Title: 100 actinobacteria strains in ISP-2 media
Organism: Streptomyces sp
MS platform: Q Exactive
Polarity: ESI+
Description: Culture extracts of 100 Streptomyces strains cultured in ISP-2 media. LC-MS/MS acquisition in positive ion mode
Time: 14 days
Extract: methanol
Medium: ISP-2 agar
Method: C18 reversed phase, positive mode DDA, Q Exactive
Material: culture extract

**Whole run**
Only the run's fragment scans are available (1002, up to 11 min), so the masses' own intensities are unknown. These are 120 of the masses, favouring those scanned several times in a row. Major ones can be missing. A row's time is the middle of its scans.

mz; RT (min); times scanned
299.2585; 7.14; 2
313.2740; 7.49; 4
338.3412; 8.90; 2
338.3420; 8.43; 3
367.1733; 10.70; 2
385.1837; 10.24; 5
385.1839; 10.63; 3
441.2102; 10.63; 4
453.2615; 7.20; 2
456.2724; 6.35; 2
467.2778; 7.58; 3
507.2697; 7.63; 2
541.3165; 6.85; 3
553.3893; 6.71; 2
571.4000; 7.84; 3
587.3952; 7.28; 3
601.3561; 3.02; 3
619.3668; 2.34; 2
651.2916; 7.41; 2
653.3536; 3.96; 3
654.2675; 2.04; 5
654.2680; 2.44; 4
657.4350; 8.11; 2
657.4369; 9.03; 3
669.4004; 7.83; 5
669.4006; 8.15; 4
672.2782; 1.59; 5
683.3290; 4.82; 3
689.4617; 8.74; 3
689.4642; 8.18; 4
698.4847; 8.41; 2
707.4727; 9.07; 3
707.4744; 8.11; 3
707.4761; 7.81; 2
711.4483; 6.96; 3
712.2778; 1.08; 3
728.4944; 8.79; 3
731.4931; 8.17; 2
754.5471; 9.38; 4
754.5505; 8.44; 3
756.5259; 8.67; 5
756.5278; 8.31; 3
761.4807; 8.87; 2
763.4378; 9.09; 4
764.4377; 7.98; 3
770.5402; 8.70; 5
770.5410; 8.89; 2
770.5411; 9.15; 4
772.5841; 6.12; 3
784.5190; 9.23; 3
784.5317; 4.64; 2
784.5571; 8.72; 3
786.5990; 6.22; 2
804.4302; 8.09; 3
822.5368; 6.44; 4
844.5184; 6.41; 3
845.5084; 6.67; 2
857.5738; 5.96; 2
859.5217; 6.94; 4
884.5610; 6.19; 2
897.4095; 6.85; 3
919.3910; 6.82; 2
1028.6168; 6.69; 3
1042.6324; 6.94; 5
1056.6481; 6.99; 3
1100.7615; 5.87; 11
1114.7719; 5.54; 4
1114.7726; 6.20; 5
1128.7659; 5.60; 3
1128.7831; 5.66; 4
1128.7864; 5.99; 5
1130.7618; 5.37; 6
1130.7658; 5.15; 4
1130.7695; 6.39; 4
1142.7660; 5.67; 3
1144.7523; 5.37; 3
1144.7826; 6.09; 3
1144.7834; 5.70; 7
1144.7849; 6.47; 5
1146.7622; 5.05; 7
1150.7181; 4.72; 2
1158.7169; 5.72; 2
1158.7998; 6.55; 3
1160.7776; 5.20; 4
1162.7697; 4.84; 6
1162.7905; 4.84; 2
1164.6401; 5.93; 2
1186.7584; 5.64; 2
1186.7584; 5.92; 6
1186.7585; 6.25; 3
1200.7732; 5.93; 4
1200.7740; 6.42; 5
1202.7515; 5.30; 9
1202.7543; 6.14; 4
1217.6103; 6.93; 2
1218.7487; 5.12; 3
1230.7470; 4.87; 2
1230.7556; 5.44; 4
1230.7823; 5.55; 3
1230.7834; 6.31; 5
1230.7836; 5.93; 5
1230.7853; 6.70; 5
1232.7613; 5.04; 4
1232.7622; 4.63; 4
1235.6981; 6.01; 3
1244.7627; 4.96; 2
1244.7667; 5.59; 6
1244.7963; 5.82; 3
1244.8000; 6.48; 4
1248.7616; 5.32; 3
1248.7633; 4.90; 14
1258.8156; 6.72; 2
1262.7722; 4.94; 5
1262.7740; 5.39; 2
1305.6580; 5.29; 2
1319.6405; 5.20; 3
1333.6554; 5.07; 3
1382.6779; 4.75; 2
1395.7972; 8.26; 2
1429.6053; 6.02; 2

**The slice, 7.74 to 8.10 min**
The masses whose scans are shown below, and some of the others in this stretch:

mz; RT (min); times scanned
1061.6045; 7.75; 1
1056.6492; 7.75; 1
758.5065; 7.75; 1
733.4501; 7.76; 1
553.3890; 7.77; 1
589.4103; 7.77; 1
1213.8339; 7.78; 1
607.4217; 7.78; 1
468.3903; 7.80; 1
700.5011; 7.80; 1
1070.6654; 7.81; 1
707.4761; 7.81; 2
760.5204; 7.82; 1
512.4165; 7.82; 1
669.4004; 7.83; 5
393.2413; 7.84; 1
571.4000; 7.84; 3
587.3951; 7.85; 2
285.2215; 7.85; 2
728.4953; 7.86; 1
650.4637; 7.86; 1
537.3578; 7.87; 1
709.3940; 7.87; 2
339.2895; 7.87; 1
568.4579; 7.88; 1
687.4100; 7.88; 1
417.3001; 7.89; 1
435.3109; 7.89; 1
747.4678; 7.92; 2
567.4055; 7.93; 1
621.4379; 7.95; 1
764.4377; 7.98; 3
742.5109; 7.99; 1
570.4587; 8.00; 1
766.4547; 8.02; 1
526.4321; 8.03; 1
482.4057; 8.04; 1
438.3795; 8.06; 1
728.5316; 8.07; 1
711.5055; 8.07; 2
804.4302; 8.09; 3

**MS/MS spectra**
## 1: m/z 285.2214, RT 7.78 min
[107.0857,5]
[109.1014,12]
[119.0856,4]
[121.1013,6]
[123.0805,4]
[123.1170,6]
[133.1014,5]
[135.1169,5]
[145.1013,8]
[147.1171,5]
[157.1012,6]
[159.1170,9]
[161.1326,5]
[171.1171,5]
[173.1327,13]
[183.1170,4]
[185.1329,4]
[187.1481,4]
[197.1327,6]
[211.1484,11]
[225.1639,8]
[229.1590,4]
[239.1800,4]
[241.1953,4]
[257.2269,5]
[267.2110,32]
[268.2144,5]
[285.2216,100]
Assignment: Composition C20H29O+; not identified further. Confidence 1.00.
Peaks: 107.0857 C8H11+; 109.1014 C8H13+; 119.0856 C9H11+; 121.1013 C9H13+; 123.0805 C8H11O+; 123.1170 C9H15+; 133.1014 C10H13+; 135.1169 C10H15+; 145.1013 C11H13+; 147.1171 C11H15+; 157.1012 C12H13+; 159.1170 C12H15+; 161.1326 C12H17+; 171.1171 C13H15+; 173.1327 C13H17+; 183.1170 C14H15+; 185.1329 C14H17+; 187.1481 C14H19+; 197.1327 C15H17+; 211.1484 C16H19+; 225.1639 C17H21+; 229.1590 C16H21O+; 239.1800 C18H23+; 241.1953 C18H25+; 257.2269 C19H29+; 267.2110 C20H27+; 285.2216 C20H29O+ (precursor)

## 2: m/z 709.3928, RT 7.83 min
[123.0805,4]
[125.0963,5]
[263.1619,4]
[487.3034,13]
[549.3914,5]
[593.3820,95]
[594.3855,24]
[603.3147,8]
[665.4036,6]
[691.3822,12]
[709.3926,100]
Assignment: Ion C39H58NaO10+, likely [M+Na]+ of C39H58O10; structure open. Confidence 0.97.
Peaks: 123.0805 C8H11O+; 125.0963 C8H13O+; 263.1619 C14H24NaO3+; 665.4036 C38H58NaO8+; 691.3822 C39H56NaO9+; 709.3926 C39H58NaO10+ (precursor)

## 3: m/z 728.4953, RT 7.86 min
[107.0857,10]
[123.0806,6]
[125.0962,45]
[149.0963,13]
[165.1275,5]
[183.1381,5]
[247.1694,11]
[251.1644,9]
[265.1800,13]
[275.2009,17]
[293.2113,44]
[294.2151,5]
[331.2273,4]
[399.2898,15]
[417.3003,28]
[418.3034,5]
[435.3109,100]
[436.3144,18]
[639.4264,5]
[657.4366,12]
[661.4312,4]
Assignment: Ion C39H70NO11+, likely [M+NH4]+ of C39H66O11; structure open. Confidence 0.99.
Peaks: 107.0857 C8H11+; 123.0806 C8H11O+; 125.0962 C8H13O+; 149.0963 C10H13O+; 165.1275 C11H17O+; 183.1381 C11H19O2+; 247.1694 C16H23O2+; 251.1644 C15H23O3+; 265.1800 C16H25O3+; 275.2009 C18H27O2+; 293.2113 C18H29O3+; 331.2273 C21H31O3+; 399.2898 C26H39O3+; 417.3003 C26H41O4+; 435.3109 C26H43O5+; 639.4264 C39H59O7+; 657.4366 C39H61O8+; 661.4312 C38H61O9+
Chance of each structure for C39H66O11 [M+NH4]+: 0.16 O-Demethylabierixin, CC(=CC(C)C(=O)O)CCC(O)CC1CC(O)C(C)C2(O1)OC(C)(C1CCC(C)(C3OC(C4OC(O)(CO)C(C)CC4C)CC3C)O1)CC2C; 0.05 CC1CC(C)C(O)(CO)OC1C1CC(C)C(C2(C)CCC(C3(C)CC(C)C4(OC(CC5CCC(C)C(C(C)C(=O)O)O5)CC(O)C4C)O3)O2)O1 (in silico); 0.79 not listed

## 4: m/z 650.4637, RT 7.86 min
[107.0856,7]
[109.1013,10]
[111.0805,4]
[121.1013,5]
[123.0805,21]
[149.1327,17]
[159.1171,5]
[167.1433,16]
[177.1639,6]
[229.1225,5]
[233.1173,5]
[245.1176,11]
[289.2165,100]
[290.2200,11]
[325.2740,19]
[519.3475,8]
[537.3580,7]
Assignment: Ranked ion formulas (unconfirmed): C37H64NO8+ 0.71. Assuming C37H64NO8+: fragments: 537.3580 C34H49O5+, 519.3475 C34H47O4+, 325.2740 C20H37O3+, 289.2165 C19H29O2+, 245.1176 C15H17O3+, 233.1173 C14H17O3+, 229.1225 C15H17O2+, 177.1639 C13H21+, 167.1433 C11H19O+, 159.1171 C12H15+, 149.1327 C11H17+, 123.0805 C8H11O+, 121.1013 C9H13+, 111.0805 C7H11O+, 109.1013 C8H13+, 107.0856 C8H11+.

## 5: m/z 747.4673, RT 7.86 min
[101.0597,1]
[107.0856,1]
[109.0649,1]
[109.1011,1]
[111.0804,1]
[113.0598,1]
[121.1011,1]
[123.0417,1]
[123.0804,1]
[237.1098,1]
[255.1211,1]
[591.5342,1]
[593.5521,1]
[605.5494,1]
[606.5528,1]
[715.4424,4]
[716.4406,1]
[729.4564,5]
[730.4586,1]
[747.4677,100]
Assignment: Tentatively Nigericin, COC1CC(CC2CCC(C)C(C(C)C(=O)O)O2)OC2(OC(C)(C3CCC(C)(C4OC(C5OC(O)(CO)C(C)CC5C)CC4C)O3)CC2C)C1C or a related isomer (C40H68O11, [M+Na]+). Confidence 0.61.
Peaks: 101.0597 C5H9O2+; 107.0856 C8H11+; 109.0649 C7H9O+; 109.1011 C8H13+; 111.0804 C7H11O+; 113.0598 C6H9O2+; 121.1011 C9H13+; 123.0417 C5H8NaO2+; 123.0804 C8H11O+; 237.1098 C11H18NaO4+; 255.1211 C11H20NaO5+; 715.4424 C39H64NaO10+; 729.4564 C40H66NaO10+; 747.4677 C40H68NaO11+ (precursor)
Chance of each structure for C40H68O11 [M+Na]+: 0.40 Nigericin, COC1CC(CC2CCC(C)C(C(C)C(=O)O)O2)OC2(OC(C)(C3CCC(C)(C4OC(C5OC(O)(CO)C(C)CC5C)CC4C)O3)CC2C)C1C; 0.08 Abierixin, COC1CC(CC(O)CCC(C)C=C(C)C(=O)O)OC2(OC(C)(C3CCC(C)(C4OC(C5OC(O)(CO)C(C)CC5C)CC4C)O3)CC2C)C1C; 0.52 not listed

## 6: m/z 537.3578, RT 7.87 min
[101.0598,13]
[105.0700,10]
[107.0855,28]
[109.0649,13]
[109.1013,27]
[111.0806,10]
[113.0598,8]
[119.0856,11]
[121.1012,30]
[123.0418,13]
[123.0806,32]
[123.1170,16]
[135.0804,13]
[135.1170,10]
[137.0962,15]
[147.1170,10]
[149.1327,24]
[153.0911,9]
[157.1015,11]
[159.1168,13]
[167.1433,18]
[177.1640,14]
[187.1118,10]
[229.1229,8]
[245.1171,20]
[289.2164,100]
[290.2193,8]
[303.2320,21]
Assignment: Tentative composition C34H49O5+. Confidence 0.88.
Peaks: 101.0598 C5H9O2+; 105.0700 C8H9+; 107.0855 C8H11+; 109.0649 C7H9O+; 109.1013 C8H13+; 111.0806 C7H11O+; 113.0598 C6H9O2+; 119.0856 C9H11+; 121.1012 C9H13+; 123.0806 C8H11O+; 123.1170 C9H15+; 135.0804 C9H11O+; 135.1170 C10H15+; 137.0962 C9H13O+; 147.1170 C11H15+; 149.1327 C11H17+; 153.0911 C9H13O2+; 157.1015 C12H13+; 159.1168 C12H15+; 167.1433 C11H19O+; 177.1640 C13H21+; 187.1118 C13H15O+; 229.1229 C15H17O2+; 245.1171 C15H17O3+; 289.2164 C19H29O2+; 303.2320 C20H31O2+

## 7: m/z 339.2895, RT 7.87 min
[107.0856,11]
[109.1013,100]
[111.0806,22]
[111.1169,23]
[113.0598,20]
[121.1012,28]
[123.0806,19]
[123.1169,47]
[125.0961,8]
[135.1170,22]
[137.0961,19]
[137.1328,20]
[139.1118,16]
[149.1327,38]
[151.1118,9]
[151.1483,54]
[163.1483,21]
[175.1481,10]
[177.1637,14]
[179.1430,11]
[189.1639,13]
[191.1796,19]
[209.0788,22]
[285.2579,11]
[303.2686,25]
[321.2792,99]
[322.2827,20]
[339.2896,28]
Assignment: Composition C21H39O3+; not identified further. Confidence 0.99.
Peaks: 107.0856 C8H11+; 109.1013 C8H13+; 111.0806 C7H11O+; 111.1169 C8H15+; 113.0598 C6H9O2+; 121.1012 C9H13+; 123.0806 C8H11O+; 123.1169 C9H15+; 125.0961 C8H13O+; 135.1170 C10H15+; 137.0961 C9H13O+; 137.1328 C10H17+; 139.1118 C9H15O+; 149.1327 C11H17+; 151.1118 C10H15O+; 151.1483 C11H19+; 163.1483 C12H19+; 175.1481 C13H19+; 177.1637 C13H21+; 179.1430 C12H19O+; 191.1796 C14H23+; 285.2579 C21H33+; 303.2686 C21H35O+; 321.2792 C21H37O2+; 339.2896 C21H39O3+ (precursor)

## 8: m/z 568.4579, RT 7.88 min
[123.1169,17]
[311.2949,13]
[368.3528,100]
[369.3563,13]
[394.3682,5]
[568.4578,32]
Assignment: Ion C33H62NO6+, likely [M+H]+ of C33H61NO6; structure open. Confidence 0.82.
Peaks: 123.1169 C9H15+; 311.2949 C20H39O2+; 368.3528 C23H46NO2+; 394.3682 C25H48NO2+; 568.4578 C33H62NO6+ (precursor)
Chance of each structure for C33H61NO6 [M+H]+: 0.21 CCCCCCCCCCCCCCCCCC(=O)OCCN1C(C)(C)CC(OC(=O)CCC(=O)O)CC1(C)C (in silico); 0.79 not listed

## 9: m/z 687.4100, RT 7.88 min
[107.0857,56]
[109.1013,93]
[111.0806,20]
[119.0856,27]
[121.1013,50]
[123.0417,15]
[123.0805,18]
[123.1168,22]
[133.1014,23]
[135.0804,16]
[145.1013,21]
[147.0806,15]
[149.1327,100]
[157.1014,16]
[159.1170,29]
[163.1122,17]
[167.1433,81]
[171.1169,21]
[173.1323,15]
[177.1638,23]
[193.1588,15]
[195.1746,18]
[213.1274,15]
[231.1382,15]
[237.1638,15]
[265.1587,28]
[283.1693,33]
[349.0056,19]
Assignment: Comes out with scan 2, and the two masses fit one molecule, C39H58O10, as [M+Na]+ there and [M+H]+ here. The ion is then C39H59O10+.
Peaks: 107.0857 C8H11+; 109.1013 C8H13+; 111.0806 C7H11O+; 119.0856 C9H11+; 121.1013 C9H13+; 123.0805 C8H11O+; 123.1168 C9H15+; 133.1014 C10H13+; 135.0804 C9H11O+; 145.1013 C11H13+; 147.0806 C10H11O+; 149.1327 C11H17+; 157.1014 C12H13+; 159.1170 C12H15+; 163.1122 C11H15O+; 167.1433 C11H19O+; 171.1169 C13H15+; 173.1323 C13H17+; 177.1638 C13H21+; 193.1588 C13H21O+; 195.1746 C13H23O+; 213.1274 C15H17O+; 231.1382 C15H19O2+; 237.1638 C18H21+; 265.1587 C19H21O+; 283.1693 C19H23O2+

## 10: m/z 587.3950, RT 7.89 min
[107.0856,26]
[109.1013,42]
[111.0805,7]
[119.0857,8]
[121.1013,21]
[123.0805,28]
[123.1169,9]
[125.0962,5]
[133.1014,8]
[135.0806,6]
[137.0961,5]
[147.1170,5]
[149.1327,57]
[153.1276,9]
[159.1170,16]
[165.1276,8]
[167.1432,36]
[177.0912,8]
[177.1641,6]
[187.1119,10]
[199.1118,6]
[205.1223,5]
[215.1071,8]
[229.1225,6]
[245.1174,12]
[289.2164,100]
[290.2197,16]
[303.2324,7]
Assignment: Composition C35H55O7+; not identified further. Confidence 1.00.
Peaks: 107.0856 C8H11+; 109.1013 C8H13+; 111.0805 C7H11O+; 119.0857 C9H11+; 121.1013 C9H13+; 123.0805 C8H11O+; 123.1169 C9H15+; 125.0962 C8H13O+; 133.1014 C10H13+; 135.0806 C9H11O+; 137.0961 C9H13O+; 147.1170 C11H15+; 149.1327 C11H17+; 153.1276 C10H17O+; 159.1170 C12H15+; 165.1276 C11H17O+; 167.1432 C11H19O+; 177.0912 C11H13O2+; 177.1641 C13H21+; 187.1119 C13H15O+; 199.1118 C14H15O+; 205.1223 C13H17O2+; 215.1071 C14H15O2+; 229.1225 C15H17O2+; 245.1174 C15H17O3+; 289.2164 C19H29O2+; 303.2324 C20H31O2+

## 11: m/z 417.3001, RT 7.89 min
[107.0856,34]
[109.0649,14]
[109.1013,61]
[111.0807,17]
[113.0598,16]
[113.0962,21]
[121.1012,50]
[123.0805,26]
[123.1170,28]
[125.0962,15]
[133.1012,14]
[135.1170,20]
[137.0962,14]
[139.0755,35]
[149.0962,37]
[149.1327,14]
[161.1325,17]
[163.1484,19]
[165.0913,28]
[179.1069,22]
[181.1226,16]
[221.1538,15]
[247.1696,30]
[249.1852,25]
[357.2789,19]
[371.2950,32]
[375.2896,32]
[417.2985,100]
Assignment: Composition C26H41O4+; not identified further. Confidence 0.97.
Peaks: 107.0856 C8H11+; 109.0649 C7H9O+; 109.1013 C8H13+; 111.0807 C7H11O+; 113.0598 C6H9O2+; 113.0962 C7H13O+; 121.1012 C9H13+; 123.0805 C8H11O+; 123.1170 C9H15+; 125.0962 C8H13O+; 133.1012 C10H13+; 135.1170 C10H15+; 137.0962 C9H13O+; 139.0755 C8H11O2+; 149.0962 C10H13O+; 149.1327 C11H17+; 161.1325 C12H17+; 163.1484 C12H19+; 165.0913 C10H13O2+; 179.1069 C11H15O2+; 181.1226 C11H17O2+; 221.1538 C14H21O2+; 247.1696 C16H23O2+; 249.1852 C16H25O2+; 357.2789 C24H37O2+; 371.2950 C25H39O2+; 375.2896 C24H39O3+; 417.2985 C26H41O4+ (precursor)

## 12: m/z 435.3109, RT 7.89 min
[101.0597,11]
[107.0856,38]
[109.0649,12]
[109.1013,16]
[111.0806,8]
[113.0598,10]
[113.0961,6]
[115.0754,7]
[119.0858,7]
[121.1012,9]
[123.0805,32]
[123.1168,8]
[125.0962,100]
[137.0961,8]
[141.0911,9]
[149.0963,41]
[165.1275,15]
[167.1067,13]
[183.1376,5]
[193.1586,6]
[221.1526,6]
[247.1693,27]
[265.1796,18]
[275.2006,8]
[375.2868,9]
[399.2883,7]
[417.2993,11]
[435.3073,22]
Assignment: Composition C26H43O5+; not identified further. Confidence 0.95.
Peaks: 101.0597 C5H9O2+; 107.0856 C8H11+; 109.0649 C7H9O+; 109.1013 C8H13+; 111.0806 C7H11O+; 113.0598 C6H9O2+; 113.0961 C7H13O+; 115.0754 C6H11O2+; 119.0858 C9H11+; 121.1012 C9H13+; 123.0805 C8H11O+; 123.1168 C9H15+; 125.0962 C8H13O+; 137.0961 C9H13O+; 141.0911 C8H13O2+; 149.0963 C10H13O+; 165.1275 C11H17O+; 167.1067 C10H15O2+; 183.1376 C11H19O2+; 193.1586 C13H21O+; 247.1693 C16H23O2+; 265.1796 C16H25O3+; 275.2006 C18H27O2+; 399.2883 C26H39O3+; 417.2993 C26H41O4+; 435.3073 C26H43O5+ (precursor)

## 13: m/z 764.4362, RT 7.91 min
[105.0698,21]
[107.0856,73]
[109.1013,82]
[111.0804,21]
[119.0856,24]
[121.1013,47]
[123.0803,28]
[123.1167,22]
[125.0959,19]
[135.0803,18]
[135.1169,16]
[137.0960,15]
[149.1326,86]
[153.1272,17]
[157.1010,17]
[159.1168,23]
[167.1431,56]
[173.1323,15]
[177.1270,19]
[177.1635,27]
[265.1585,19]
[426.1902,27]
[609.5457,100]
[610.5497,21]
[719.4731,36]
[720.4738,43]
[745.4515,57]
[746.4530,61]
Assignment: Small ions: 173.1323 C13H17+, 159.1168 C12H15+, 157.1010 C12H13+, 149.1326 C11H17+, 135.1169 C10H15+, 123.1167 C9H15+, 121.1013 C9H13+, 119.0856 C9H11+, 109.1013 C8H13+, 107.0856 C8H11+, 105.0698 C8H9+.

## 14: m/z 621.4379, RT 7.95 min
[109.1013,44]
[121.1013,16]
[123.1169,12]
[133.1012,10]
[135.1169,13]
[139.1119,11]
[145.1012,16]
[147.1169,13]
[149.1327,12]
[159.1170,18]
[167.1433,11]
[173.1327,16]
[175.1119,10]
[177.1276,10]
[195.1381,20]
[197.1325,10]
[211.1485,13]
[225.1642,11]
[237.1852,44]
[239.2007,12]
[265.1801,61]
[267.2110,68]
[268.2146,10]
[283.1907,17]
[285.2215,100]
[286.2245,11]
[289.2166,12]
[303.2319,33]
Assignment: Tentative composition C36H61O8+. Confidence 0.69.
Peaks: 109.1013 C8H13+; 121.1013 C9H13+; 123.1169 C9H15+; 133.1012 C10H13+; 135.1169 C10H15+; 139.1119 C9H15O+; 145.1012 C11H13+; 147.1169 C11H15+; 149.1327 C11H17+; 159.1170 C12H15+; 167.1433 C11H19O+; 173.1327 C13H17+; 175.1119 C12H15O+; 177.1276 C12H17O+; 195.1381 C12H19O2+; 197.1325 C15H17+; 211.1485 C16H19+; 225.1642 C17H21+; 237.1852 C15H25O2+; 239.2007 C15H27O2+; 265.1801 C16H25O3+; 267.2110 C20H27+; 283.1907 C16H27O4+; 285.2215 C20H29O+; 289.2166 C19H29O2+; 303.2319 C20H31O2+

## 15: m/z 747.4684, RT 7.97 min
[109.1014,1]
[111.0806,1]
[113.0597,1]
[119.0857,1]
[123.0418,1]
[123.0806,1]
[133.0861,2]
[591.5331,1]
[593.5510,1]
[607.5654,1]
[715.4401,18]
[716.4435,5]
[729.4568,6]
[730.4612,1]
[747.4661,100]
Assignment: Tentatively Nigericin, COC1CC(CC2CCC(C)C(C(C)C(=O)O)O2)OC2(OC(C)(C3CCC(C)(C4OC(C5OC(O)(CO)C(C)CC5C)CC4C)O3)CC2C)C1C or a related isomer (C40H68O11, [M+Na]+). Confidence 0.63.
Peaks: 109.1014 C8H13+; 111.0806 C7H11O+; 113.0597 C6H9O2+; 119.0857 C9H11+; 123.0418 C5H8NaO2+; 123.0806 C8H11O+; 715.4401 C39H64NaO10+; 729.4568 C40H66NaO10+; 747.4661 C40H68NaO11+ (precursor)
Chance of each structure for C40H68O11 [M+Na]+: 0.42 Nigericin, COC1CC(CC2CCC(C)C(C(C)C(=O)O)O2)OC2(OC(C)(C3CCC(C)(C4OC(C5OC(O)(CO)C(C)CC5C)CC4C)O3)CC2C)C1C; 0.08 Abierixin, COC1CC(CC(O)CCC(C)C=C(C)C(=O)O)OC2(OC(C)(C3CCC(C)(C4OC(C5OC(O)(CO)C(C)CC5C)CC4C)O3)CC2C)C1C; 0.50 not listed

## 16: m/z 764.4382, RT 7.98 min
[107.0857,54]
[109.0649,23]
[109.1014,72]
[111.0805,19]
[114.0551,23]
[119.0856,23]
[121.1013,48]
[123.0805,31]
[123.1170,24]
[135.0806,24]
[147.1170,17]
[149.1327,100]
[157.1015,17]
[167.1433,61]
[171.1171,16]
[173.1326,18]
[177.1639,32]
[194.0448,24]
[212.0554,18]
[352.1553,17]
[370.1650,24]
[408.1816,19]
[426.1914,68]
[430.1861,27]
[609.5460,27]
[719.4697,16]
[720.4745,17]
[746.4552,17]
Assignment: Small ions: 173.1326 C13H17+, 171.1171 C13H15+, 157.1015 C12H13+, 149.1327 C11H17+, 147.1170 C11H15+, 135.0806 C9H11O+, 123.1170 C9H15+, 121.1013 C9H13+, 119.0856 C9H11+, 114.0551 C5H8NO2+, 109.1014 C8H13+, 107.0857 C8H11+.

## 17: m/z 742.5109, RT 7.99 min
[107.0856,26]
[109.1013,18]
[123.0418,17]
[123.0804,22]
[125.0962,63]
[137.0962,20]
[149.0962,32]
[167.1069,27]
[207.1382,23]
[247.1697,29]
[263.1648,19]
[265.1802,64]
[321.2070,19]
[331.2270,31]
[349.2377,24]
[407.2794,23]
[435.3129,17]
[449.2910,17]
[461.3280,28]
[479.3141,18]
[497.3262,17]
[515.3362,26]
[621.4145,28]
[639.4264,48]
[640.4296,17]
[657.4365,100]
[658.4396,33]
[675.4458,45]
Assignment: Tentatively Nigericin, COC1CC(CC2CCC(C)C(C(C)C(=O)O)O2)OC2(OC(C)(C3CCC(C)(C4OC(C5OC(O)(CO)C(C)CC5C)CC4C)O3)CC2C)C1C (C40H68O11, [M+NH4]+). Confidence 0.52.
Peaks: 107.0856 C8H11+; 109.1013 C8H13+; 123.0804 C8H11O+; 125.0962 C8H13O+; 137.0962 C9H13O+; 149.0962 C10H13O+; 167.1069 C10H15O2+; 207.1382 C13H19O2+; 247.1697 C16H23O2+; 263.1648 C16H23O3+; 265.1802 C16H25O3+; 321.2070 C19H29O4+; 331.2270 C21H31O3+; 349.2377 C21H33O4+; 407.2794 C24H39O5+; 435.3129 C26H43O5+; 449.2910 C26H41O6+; 461.3280 C28H45O5+; 639.4264 C39H59O7+; 657.4365 C39H61O8+; 675.4458 C39H63O9+
Chance of each structure for C40H68O11 [M+NH4]+: 0.52 Nigericin, COC1CC(CC2CCC(C)C(C(C)C(=O)O)O2)OC2(OC(C)(C3CCC(C)(C4OC(C5OC(O)(CO)C(C)CC5C)CC4C)O3)CC2C)C1C; 0.14 Abierixin, COC1CC(CC(O)CCC(C)C=C(C)C(=O)O)OC2(OC(C)(C3CCC(C)(C4OC(C5OC(O)(CO)C(C)CC5C)CC4C)O3)CC2C)C1C; 0.34 not listed

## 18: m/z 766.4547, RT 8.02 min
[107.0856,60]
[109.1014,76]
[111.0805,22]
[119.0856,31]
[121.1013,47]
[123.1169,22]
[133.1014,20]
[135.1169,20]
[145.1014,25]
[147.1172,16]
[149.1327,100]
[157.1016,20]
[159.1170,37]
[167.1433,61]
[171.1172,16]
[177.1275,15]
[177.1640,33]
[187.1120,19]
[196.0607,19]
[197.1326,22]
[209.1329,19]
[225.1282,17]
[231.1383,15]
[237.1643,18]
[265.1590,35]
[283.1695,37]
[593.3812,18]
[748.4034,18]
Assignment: Small ions: 171.1172 C13H15+, 167.1433 C11H19O+, 159.1170 C12H15+, 157.1016 C12H13+, 149.1327 C11H17+, 147.1172 C11H15+, 145.1014 C11H13+, 135.1169 C10H15+, 133.1014 C10H13+, 123.1169 C9H15+, 121.1013 C9H13+, 119.0856 C9H11+, 109.1014 C8H13+, 107.0856 C8H11+.

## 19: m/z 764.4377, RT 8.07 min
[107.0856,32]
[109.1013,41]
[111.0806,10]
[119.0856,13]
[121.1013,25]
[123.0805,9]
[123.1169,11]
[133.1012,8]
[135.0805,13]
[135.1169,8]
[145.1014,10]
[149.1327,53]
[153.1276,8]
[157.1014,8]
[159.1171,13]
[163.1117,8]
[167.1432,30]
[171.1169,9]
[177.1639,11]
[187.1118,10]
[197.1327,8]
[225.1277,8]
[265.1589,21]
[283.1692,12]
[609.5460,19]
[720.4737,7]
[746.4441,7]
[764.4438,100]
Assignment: Small ions: 171.1169 C13H15+, 159.1171 C12H15+, 157.1014 C12H13+, 153.1276 C10H17O+, 149.1327 C11H17+, 145.1014 C11H13+, 135.1169 C10H15+, 133.1012 C10H13+, 123.1169 C9H15+, 121.1013 C9H13+, 119.0856 C9H11+, 109.1013 C8H13+, 107.0856 C8H11+.

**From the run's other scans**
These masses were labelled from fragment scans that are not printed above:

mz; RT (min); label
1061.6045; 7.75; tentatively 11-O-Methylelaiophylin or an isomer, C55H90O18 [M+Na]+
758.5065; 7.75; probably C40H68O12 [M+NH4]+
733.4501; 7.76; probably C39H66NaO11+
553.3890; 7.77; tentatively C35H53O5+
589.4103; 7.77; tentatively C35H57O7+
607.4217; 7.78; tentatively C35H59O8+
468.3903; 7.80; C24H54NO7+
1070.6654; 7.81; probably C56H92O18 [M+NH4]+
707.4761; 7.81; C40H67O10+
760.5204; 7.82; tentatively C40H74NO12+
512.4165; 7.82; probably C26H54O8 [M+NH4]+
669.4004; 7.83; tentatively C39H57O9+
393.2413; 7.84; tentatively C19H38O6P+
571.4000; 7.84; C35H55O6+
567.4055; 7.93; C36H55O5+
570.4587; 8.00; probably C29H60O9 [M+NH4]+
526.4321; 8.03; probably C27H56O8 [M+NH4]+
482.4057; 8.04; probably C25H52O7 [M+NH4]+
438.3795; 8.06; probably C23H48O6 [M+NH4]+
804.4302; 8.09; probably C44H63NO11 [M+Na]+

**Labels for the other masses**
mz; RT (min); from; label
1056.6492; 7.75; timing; probably [M+NH4]+ of the molecule that gives 1061.6045 (tentatively 11-O-Methylelaiophylin or an isomer)
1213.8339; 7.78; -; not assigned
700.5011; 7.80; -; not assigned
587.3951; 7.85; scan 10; C35H55O7+
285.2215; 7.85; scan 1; C20H29O+
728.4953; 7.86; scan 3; probably C39H66O11 [M+NH4]+
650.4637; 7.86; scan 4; not assigned
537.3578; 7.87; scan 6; tentatively C34H49O5+
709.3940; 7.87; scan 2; probably C39H58O10 [M+Na]+
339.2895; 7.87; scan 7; C21H39O3+
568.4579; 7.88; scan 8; probably C33H61NO6 [M+H]+
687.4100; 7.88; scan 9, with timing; probably [M+H]+ of the molecule that gives 709.3940 (C39H58O10)
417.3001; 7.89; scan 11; C26H41O4+
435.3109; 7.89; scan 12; C26H43O5+
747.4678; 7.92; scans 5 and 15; tentatively Nigericin or an isomer, C40H68O11 [M+Na]+
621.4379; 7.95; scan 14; tentatively C36H61O8+
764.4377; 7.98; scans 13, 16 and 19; not assigned
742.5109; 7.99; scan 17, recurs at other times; tentatively Nigericin, C40H68O11 [M+NH4]+ (perhaps background, or a peak's tail)
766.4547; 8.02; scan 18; not assigned
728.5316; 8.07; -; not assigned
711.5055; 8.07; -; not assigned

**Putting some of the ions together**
- At 7.75 min, 2 masses probably come from one molecule, tentatively 11-O-Methylelaiophylin or an isomer (C55H90O18): 1061.6045 [M+Na]+ and 1056.6492 [M+NH4]+.
- At 7.87 min, 2 masses probably come from one molecule, C39H58O10: 709.3940 [M+Na]+ and 687.4100 [M+H]+.